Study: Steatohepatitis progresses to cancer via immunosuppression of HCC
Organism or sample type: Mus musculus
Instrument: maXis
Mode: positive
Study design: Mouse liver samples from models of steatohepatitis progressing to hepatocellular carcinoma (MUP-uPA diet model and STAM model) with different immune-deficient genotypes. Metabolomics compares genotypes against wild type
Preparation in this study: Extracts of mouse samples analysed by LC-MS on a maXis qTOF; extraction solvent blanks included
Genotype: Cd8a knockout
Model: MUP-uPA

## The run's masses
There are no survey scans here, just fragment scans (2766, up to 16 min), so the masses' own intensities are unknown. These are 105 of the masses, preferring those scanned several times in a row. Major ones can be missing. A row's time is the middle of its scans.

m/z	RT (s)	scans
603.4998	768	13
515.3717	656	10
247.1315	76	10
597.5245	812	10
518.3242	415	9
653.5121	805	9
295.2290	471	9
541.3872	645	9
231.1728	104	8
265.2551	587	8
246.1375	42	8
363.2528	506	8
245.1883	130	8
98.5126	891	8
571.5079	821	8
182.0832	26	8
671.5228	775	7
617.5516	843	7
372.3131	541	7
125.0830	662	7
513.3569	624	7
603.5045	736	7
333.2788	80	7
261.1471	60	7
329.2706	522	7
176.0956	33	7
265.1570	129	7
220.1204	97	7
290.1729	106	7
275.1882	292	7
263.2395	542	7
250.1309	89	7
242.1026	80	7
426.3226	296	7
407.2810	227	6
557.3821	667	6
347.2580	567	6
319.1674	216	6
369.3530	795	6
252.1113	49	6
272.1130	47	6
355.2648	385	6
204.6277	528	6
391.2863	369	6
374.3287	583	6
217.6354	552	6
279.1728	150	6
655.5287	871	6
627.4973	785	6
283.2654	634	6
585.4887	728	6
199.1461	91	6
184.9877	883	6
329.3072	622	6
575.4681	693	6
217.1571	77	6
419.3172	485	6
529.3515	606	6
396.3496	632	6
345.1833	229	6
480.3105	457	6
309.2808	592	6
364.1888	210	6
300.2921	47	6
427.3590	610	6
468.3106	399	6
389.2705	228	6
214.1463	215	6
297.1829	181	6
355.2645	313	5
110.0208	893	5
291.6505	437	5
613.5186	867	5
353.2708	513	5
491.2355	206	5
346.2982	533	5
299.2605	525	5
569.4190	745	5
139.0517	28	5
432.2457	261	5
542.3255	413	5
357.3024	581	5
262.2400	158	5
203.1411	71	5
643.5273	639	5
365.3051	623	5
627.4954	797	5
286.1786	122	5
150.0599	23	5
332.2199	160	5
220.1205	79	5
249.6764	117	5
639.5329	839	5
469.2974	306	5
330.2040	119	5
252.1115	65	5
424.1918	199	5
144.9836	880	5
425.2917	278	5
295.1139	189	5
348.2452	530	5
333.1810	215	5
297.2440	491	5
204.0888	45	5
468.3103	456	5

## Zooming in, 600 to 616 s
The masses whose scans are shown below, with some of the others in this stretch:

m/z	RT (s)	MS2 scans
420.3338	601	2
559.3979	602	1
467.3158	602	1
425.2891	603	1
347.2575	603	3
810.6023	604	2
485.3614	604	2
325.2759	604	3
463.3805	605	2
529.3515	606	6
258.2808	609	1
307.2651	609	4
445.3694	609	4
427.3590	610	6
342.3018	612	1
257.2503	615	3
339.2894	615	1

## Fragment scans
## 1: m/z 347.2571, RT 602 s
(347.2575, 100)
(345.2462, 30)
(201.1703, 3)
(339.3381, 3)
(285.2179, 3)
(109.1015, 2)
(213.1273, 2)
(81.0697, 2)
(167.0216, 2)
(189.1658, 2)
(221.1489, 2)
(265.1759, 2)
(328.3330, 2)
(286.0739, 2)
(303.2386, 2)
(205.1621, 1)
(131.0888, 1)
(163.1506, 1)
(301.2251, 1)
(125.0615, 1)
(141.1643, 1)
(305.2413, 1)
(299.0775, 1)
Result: Ion formula probably C20H36NaO3+. This ion alone may not settle the call.

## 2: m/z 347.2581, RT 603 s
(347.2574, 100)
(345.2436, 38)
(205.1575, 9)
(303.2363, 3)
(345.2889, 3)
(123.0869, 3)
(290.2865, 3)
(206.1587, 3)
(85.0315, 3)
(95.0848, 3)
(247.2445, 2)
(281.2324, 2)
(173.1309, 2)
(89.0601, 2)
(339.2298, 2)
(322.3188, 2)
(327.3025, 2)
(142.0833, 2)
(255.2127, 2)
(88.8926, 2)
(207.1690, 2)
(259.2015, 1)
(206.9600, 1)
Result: Ion formula probably C20H36NaO3+. This ion alone may not settle the call.

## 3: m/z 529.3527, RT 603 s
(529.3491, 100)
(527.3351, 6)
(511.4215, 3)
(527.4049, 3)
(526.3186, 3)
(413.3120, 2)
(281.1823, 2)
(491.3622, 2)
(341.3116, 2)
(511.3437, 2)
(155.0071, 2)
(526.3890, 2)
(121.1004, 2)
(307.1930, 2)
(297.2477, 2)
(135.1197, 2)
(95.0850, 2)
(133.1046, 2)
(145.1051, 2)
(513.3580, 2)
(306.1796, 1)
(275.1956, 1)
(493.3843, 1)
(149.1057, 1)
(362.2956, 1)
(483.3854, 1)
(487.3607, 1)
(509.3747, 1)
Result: Ion formula probably C30H50NaO6+. A better scan would help confirm this.

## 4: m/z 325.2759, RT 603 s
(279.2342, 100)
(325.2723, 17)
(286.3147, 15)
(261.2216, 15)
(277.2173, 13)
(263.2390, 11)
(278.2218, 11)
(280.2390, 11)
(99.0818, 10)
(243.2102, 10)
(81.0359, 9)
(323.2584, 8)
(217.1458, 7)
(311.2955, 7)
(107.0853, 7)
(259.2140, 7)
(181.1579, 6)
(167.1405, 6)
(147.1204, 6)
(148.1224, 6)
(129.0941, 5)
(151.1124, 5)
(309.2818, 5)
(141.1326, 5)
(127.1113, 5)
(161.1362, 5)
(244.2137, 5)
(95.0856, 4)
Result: Ion formula probably C20H37O3+.
Peak formulas, by exact mass:
81.0359 C5H5O+
95.0856 C7H11+
99.0818 C6H11O+
107.0853 C8H11+
127.1113 C8H15O+
151.1124 C10H15O+
243.2102 C18H27+
261.2216 C18H29O+
263.2390 C18H31O+
277.2173 C18H29O2+
279.2342 C18H31O2+

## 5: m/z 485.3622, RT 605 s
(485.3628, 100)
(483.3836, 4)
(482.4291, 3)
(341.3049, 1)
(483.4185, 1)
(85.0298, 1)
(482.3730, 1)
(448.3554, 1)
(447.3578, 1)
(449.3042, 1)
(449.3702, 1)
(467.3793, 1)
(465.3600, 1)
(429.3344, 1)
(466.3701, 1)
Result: Ion formula probably C29H50NaO4+. This ion alone may not settle the call.

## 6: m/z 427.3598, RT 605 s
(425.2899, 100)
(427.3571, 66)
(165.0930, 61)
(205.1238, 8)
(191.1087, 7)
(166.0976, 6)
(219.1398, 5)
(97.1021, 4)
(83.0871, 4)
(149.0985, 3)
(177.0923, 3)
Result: Ion formula probably C29H47O2+.

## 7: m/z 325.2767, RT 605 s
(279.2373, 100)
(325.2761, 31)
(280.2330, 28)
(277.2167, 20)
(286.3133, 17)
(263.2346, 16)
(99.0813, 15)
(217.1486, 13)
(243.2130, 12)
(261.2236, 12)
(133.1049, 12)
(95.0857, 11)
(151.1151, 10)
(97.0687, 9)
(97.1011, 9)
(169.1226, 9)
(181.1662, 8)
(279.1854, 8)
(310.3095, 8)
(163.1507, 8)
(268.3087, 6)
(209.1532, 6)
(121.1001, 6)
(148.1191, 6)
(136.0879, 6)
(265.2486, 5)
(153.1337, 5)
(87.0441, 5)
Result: Ion formula C20H37O3+; adduct and structure open. A better scan would help confirm this.
Peak formulas, by exact mass:
87.0441 C4H7O2+
95.0857 C7H11+
97.1011 C7H13+
99.0813 C6H11O+
163.1507 C12H19+
169.1226 C10H17O2+
209.1532 C13H21O2+
243.2130 C18H27+
261.2236 C18H29O+
277.2167 C18H29O2+
279.2373 C18H31O2+
325.2761 precursor

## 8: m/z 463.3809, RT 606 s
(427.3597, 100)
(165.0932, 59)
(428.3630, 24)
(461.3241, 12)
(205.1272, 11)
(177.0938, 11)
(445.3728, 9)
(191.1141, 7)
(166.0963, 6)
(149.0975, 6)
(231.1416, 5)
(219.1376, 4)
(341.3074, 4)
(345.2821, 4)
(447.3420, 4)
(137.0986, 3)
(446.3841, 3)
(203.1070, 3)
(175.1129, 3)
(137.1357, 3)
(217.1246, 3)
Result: [M+H]+ of C29H50O4; a weak lead is Cc1c(C)c2c(c(C)c1O)CCC(C)(CCCC(C)CCCC(C)(O)CCCC(C)(C)O)O2 or something close to it. Likely class: Prenol lipids.
Ranked candidates for C29H50O4 [M+H]+:
Cc1c(C)c2c(c(C)c1O)CCC(C)(CCCC(C)CCCC(C)(O)CCCC(C)(C)O)O2 0.37
CC1=C(C)C(=O)C(CCC(C)(O)CCCC(C)CCCC(C)CCCC(C)(C)O)=C(C)C1=O 0.10
Cc1c(C)c2c(c(C)c1O)CCC(C)(CCCC(C)CC(O)CC(C)CCCC(C)(C)O)O2 0.09
Cc1c(C)c2c(c(C)c1O)CC(O)C(C)(CCCC(C)CCCC(C)CCCC(C)CO)O2 (in silico) 0.04
not listed 0.40
Peak formulas, by exact mass:
149.0975 C10H13O+
165.0932 C10H13O2+
177.0938 C11H13O2+
219.1376 C14H19O2+
231.1416 C15H19O2+
341.3074 C21H41O3+
427.3597 C29H47O2+
445.3728 C29H49O3+

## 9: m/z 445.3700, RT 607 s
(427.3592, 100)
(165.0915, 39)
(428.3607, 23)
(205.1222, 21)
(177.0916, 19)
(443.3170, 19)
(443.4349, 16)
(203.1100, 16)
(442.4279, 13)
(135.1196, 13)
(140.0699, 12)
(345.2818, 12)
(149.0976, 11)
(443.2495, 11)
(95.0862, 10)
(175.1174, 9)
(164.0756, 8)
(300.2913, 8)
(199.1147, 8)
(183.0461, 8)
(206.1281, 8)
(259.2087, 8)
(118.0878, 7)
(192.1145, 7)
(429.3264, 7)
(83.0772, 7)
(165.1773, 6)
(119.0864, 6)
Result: Elutes with scan 8, and the two masses fit one molecule, C29H50O4, as [M+H]+ there and [M+H-H2O]+ here. That would make the ion C29H49O3+.
Peak formulas, by exact mass:
95.0862 C7H11+
119.0864 C9H11+
135.1196 C10H15+
149.0976 C10H13O+
165.0915 C10H13O2+
177.0916 C11H13O2+
199.1147 C14H15O+
203.1100 C13H15O2+
205.1222 C13H17O2+
259.2087 C18H27O+
345.2818 C23H37O2+
427.3592 C29H47O2+

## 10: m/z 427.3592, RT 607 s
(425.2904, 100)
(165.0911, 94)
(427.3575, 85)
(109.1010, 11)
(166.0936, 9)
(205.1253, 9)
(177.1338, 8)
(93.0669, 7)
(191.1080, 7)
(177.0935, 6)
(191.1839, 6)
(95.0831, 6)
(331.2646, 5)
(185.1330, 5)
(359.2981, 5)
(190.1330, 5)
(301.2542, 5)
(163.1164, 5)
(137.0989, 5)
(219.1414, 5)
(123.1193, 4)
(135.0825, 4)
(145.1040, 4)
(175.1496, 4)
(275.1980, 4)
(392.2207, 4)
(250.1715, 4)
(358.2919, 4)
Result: Ion formula probably C29H47O2+.
Peak formulas, by exact mass:
109.1010 C8H13+
123.1193 C9H15+
135.0825 C9H11O+
137.0989 C9H13O+
145.1040 C11H13+
165.0911 C10H13O2+
175.1496 C13H19+
177.0935 C11H13O2+
185.1330 C14H17+
191.1080 C12H15O2+
205.1253 C13H17O2+
219.1414 C14H19O2+
301.2542 C21H33O+
331.2646 C22H35O2+
359.2981 C24H39O2+
427.3575 precursor

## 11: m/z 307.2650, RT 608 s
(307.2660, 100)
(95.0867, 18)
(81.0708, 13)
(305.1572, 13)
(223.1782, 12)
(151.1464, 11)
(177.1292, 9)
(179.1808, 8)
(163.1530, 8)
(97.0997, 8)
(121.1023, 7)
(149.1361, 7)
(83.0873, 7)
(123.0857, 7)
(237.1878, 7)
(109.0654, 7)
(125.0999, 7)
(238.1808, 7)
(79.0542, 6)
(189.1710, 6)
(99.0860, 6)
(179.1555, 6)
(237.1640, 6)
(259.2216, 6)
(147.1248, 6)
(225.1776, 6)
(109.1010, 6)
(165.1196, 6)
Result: Ion formula probably C20H35O2+.

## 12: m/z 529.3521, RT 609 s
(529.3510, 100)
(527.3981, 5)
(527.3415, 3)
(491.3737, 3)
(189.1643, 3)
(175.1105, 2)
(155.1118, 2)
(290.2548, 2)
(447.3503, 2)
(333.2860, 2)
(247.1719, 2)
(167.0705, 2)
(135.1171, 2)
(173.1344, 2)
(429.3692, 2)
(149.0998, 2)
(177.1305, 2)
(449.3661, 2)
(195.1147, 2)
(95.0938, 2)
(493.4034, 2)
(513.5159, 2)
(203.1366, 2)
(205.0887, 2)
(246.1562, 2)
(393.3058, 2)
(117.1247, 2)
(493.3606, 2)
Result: Ion formula probably C30H50NaO6+. A better scan would help confirm this.

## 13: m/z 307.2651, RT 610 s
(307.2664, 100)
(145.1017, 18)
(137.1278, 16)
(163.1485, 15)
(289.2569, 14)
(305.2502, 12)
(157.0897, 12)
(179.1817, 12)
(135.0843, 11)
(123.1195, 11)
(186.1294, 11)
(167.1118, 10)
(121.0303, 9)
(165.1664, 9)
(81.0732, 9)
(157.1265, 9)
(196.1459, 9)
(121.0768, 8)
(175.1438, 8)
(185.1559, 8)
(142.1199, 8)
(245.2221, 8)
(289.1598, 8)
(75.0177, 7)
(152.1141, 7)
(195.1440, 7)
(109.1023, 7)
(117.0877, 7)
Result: Ion formula probably C20H35O2+.

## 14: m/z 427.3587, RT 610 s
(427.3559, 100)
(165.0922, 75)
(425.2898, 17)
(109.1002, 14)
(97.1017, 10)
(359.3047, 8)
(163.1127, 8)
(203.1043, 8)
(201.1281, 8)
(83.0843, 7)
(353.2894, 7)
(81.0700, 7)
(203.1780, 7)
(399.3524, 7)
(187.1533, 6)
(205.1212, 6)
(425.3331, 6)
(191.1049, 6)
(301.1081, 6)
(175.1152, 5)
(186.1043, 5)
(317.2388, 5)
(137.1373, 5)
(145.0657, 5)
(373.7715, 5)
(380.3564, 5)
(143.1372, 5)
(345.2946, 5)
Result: Ion C29H47O2+, likely [M+H]+ of C29H46O2; structure open.
Peak formulas, by exact mass:
81.0700 C6H9+
83.0843 C6H11+
97.1017 C7H13+
109.1002 C8H13+
145.0657 C10H9O+
163.1127 C11H15O+
165.0922 C10H13O2+
201.1281 C14H17O+
353.2894 C25H37O+
427.3559 precursor

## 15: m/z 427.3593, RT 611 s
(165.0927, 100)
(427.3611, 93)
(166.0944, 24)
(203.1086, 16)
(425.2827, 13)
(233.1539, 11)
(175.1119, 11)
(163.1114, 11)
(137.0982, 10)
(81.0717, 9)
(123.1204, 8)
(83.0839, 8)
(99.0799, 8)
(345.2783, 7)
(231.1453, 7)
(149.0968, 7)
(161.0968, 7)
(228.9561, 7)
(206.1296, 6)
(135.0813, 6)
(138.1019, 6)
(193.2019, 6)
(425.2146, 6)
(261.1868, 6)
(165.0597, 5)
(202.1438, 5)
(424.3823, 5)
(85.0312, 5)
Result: Ion formula probably C29H47O2+.
Peak formulas, by exact mass:
81.0717 C6H9+
99.0799 C6H11O+
135.0813 C9H11O+
137.0982 C9H13O+
149.0968 C10H13O+
161.0968 C11H13O+
163.1114 C11H15O+
165.0927 C10H13O2+
175.1119 C12H15O+
203.1086 C13H15O2+
233.1539 C15H21O2+
261.1868 C17H25O2+
345.2783 C23H37O2+
427.3611 precursor

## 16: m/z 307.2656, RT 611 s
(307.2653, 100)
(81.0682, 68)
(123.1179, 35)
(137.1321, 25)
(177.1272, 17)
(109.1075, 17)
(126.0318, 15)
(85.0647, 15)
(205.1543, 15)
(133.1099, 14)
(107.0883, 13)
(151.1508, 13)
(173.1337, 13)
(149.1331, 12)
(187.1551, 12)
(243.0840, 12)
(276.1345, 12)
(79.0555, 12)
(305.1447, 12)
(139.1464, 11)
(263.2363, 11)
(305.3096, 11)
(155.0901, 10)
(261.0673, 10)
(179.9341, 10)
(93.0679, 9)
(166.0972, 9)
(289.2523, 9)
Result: Ion formula probably C20H35O2+.

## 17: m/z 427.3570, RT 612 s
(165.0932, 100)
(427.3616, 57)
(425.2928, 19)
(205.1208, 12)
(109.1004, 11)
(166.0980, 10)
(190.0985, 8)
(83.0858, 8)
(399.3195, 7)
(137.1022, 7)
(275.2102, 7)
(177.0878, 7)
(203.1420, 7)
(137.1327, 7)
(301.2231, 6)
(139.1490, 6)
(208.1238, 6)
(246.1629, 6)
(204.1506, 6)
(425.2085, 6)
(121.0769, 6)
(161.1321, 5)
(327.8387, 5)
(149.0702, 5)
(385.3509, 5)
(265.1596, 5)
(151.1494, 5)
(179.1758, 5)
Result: Ion C29H47O2+, likely [M+H]+ of C29H46O2; structure open. A better scan would help confirm this.
Ranked candidates for C29H46O2 [M+H]+:
CC(C)=CCCC(C)=CCCC(C)CCCC1(C)CCc2c(C)c(O)c(C)c(C)c2O1 0.28
Cc1c(C)c2c(c(C)c1O)CCC(C)(CCCC(C)CC=CC(C)C=CCC(C)C)O2 0.14
C=CC(C(C)CCC=C(C)CCCC(C)C)C1(C)CCc2c(C)c(O)c(C)c(C)c2O1 0.09
not listed 0.49
Peak formulas, by exact mass:
83.0858 C6H11+
109.1004 C8H13+
137.1327 C10H17+
139.1490 C10H19+
151.1494 C11H19+
161.1321 C12H17+
165.0932 C10H13O2+
385.3509 C27H45O+
427.3616 precursor

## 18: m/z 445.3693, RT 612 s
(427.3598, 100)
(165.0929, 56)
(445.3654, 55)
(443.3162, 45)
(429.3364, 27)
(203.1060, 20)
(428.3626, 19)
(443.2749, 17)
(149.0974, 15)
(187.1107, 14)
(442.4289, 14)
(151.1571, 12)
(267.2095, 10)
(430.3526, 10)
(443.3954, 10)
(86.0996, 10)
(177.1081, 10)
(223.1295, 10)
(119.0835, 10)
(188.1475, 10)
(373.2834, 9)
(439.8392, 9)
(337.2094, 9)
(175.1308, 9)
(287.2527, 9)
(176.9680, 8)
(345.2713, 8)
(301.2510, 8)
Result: Comes out with scan 8, and together they fit one molecule, C29H50O4, as [M+H]+ there and [M+H-H2O]+ here. That would make the ion C29H49O3+.
Peak formulas, by exact mass:
149.0974 C10H13O+
165.0929 C10H13O2+
203.1060 C13H15O2+
427.3598 C29H47O2+
429.3364 C28H45O3+

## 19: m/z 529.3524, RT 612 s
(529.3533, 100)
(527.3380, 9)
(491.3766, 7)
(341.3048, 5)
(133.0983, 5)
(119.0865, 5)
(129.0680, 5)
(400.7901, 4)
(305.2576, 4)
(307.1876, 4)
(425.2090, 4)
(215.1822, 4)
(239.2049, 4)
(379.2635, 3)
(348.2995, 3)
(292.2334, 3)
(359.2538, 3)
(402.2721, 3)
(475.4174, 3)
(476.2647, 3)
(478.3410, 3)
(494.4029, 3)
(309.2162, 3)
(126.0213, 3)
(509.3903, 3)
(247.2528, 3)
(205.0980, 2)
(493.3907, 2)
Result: Ion formula probably C30H50NaO6+. A better scan would help confirm this.

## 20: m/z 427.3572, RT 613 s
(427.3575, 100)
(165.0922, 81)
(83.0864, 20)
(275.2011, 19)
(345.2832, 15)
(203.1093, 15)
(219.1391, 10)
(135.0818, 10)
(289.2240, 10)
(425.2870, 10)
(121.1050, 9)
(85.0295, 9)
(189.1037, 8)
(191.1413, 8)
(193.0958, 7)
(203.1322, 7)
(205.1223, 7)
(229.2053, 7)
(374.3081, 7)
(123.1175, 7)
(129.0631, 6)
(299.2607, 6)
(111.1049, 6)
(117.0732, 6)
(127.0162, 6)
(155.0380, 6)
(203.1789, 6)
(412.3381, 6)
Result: Ion C29H47O2+, likely [M+H]+ of C29H46O2; structure open. A better scan would help confirm this.
Ranked candidates for C29H46O2 [M+H]+:
CC(C)=CCCC(C)=CCCC(C)CCCC1(C)CCc2c(C)c(O)c(C)c(C)c2O1 0.28
Cc1c(C)c2c(c(C)c1O)CCC(C)(CCCC(C)CC=CC(C)C=CCC(C)C)O2 0.14
C=CC(C(C)CCC=C(C)CCCC(C)C)C1(C)CCc2c(C)c(O)c(C)c(C)c2O1 0.09
not listed 0.49
Peak formulas, by exact mass:
83.0864 C6H11+
85.0295 C4H5O2+
123.1175 C9H15+
135.0818 C9H11O+
165.0922 C10H13O2+
203.1093 C13H15O2+
203.1789 C15H23+
205.1223 C13H17O2+
219.1391 C14H19O2+
275.2011 C18H27O2+
345.2832 C23H37O2+
427.3575 precursor

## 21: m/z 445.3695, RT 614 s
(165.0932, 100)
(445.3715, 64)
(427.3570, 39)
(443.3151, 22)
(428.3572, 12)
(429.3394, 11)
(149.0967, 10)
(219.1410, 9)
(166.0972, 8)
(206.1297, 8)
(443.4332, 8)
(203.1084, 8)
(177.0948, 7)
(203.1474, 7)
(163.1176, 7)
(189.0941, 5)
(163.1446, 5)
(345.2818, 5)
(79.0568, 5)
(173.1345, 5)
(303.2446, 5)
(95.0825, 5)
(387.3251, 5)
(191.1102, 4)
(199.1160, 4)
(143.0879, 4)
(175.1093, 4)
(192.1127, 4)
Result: Comes out with scan 8, and together they fit one molecule, C29H50O4, as [M+H]+ there and [M+H-H2O]+ here. That would make the ion C29H49O3+.
Peak formulas, by exact mass:
149.0967 C10H13O+
165.0932 C10H13O2+
173.1345 C13H17+
189.0941 C12H13O2+
191.1102 C12H15O2+
203.1084 C13H15O2+
219.1410 C14H19O2+
345.2818 C23H37O2+
387.3251 C26H43O2+
427.3570 C29H47O2+
429.3394 C28H45O3+
445.3715 precursor

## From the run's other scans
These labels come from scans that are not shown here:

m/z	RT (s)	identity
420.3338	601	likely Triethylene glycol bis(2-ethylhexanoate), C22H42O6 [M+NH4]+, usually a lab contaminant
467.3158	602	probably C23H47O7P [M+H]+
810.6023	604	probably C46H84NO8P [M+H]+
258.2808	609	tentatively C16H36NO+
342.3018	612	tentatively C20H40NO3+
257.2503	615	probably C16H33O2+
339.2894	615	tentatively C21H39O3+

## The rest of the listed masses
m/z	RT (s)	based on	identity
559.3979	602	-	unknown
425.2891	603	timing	probably [M+Na]+ of the molecule that gives 420.3338 (likely Triethylene glycol bis(2-ethylhexanoate)), usually a lab contaminant
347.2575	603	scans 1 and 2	tentatively C20H36NaO3+
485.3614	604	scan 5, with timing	probably [M+Na]+ of the molecule that gives 463.3805 (C29H50O4)
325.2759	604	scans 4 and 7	tentatively C20H37O3+
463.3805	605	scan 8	tentatively Cc1c(C)c2c(c(C)c1O)CCC(C)(CCCC(C)CCCC(C)(O)CCCC(C)(C)O)O2 or an isomer, C29H50O4 [M+H]+
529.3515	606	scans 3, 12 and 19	tentatively C30H50NaO6+
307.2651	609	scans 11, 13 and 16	tentatively C20H35O2+
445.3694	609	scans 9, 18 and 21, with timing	probably [M+H-H2O]+ of the molecule that gives 463.3805 (C29H50O4)
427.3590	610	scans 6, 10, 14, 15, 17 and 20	probably C29H46O2 [M+H]+

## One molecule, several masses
- At 601 s, 2 masses probably come from one molecule, likely Triethylene glycol bis(2-ethylhexanoate) (C22H42O6), usually a lab contaminant: 420.3338 [M+NH4]+ and 425.2891 [M+Na]+.
- At 605 s, 3 masses probably come from one molecule, tentatively Cc1c(C)c2c(c(C)c1O)CCC(C)(CCCC(C)CCCC(C)(O)CCCC(C)(C)O)O2 or an isomer (C29H50O4): 463.3805 [M+H]+, 485.3614 [M+Na]+ and 445.3694 [M+H-H2O]+.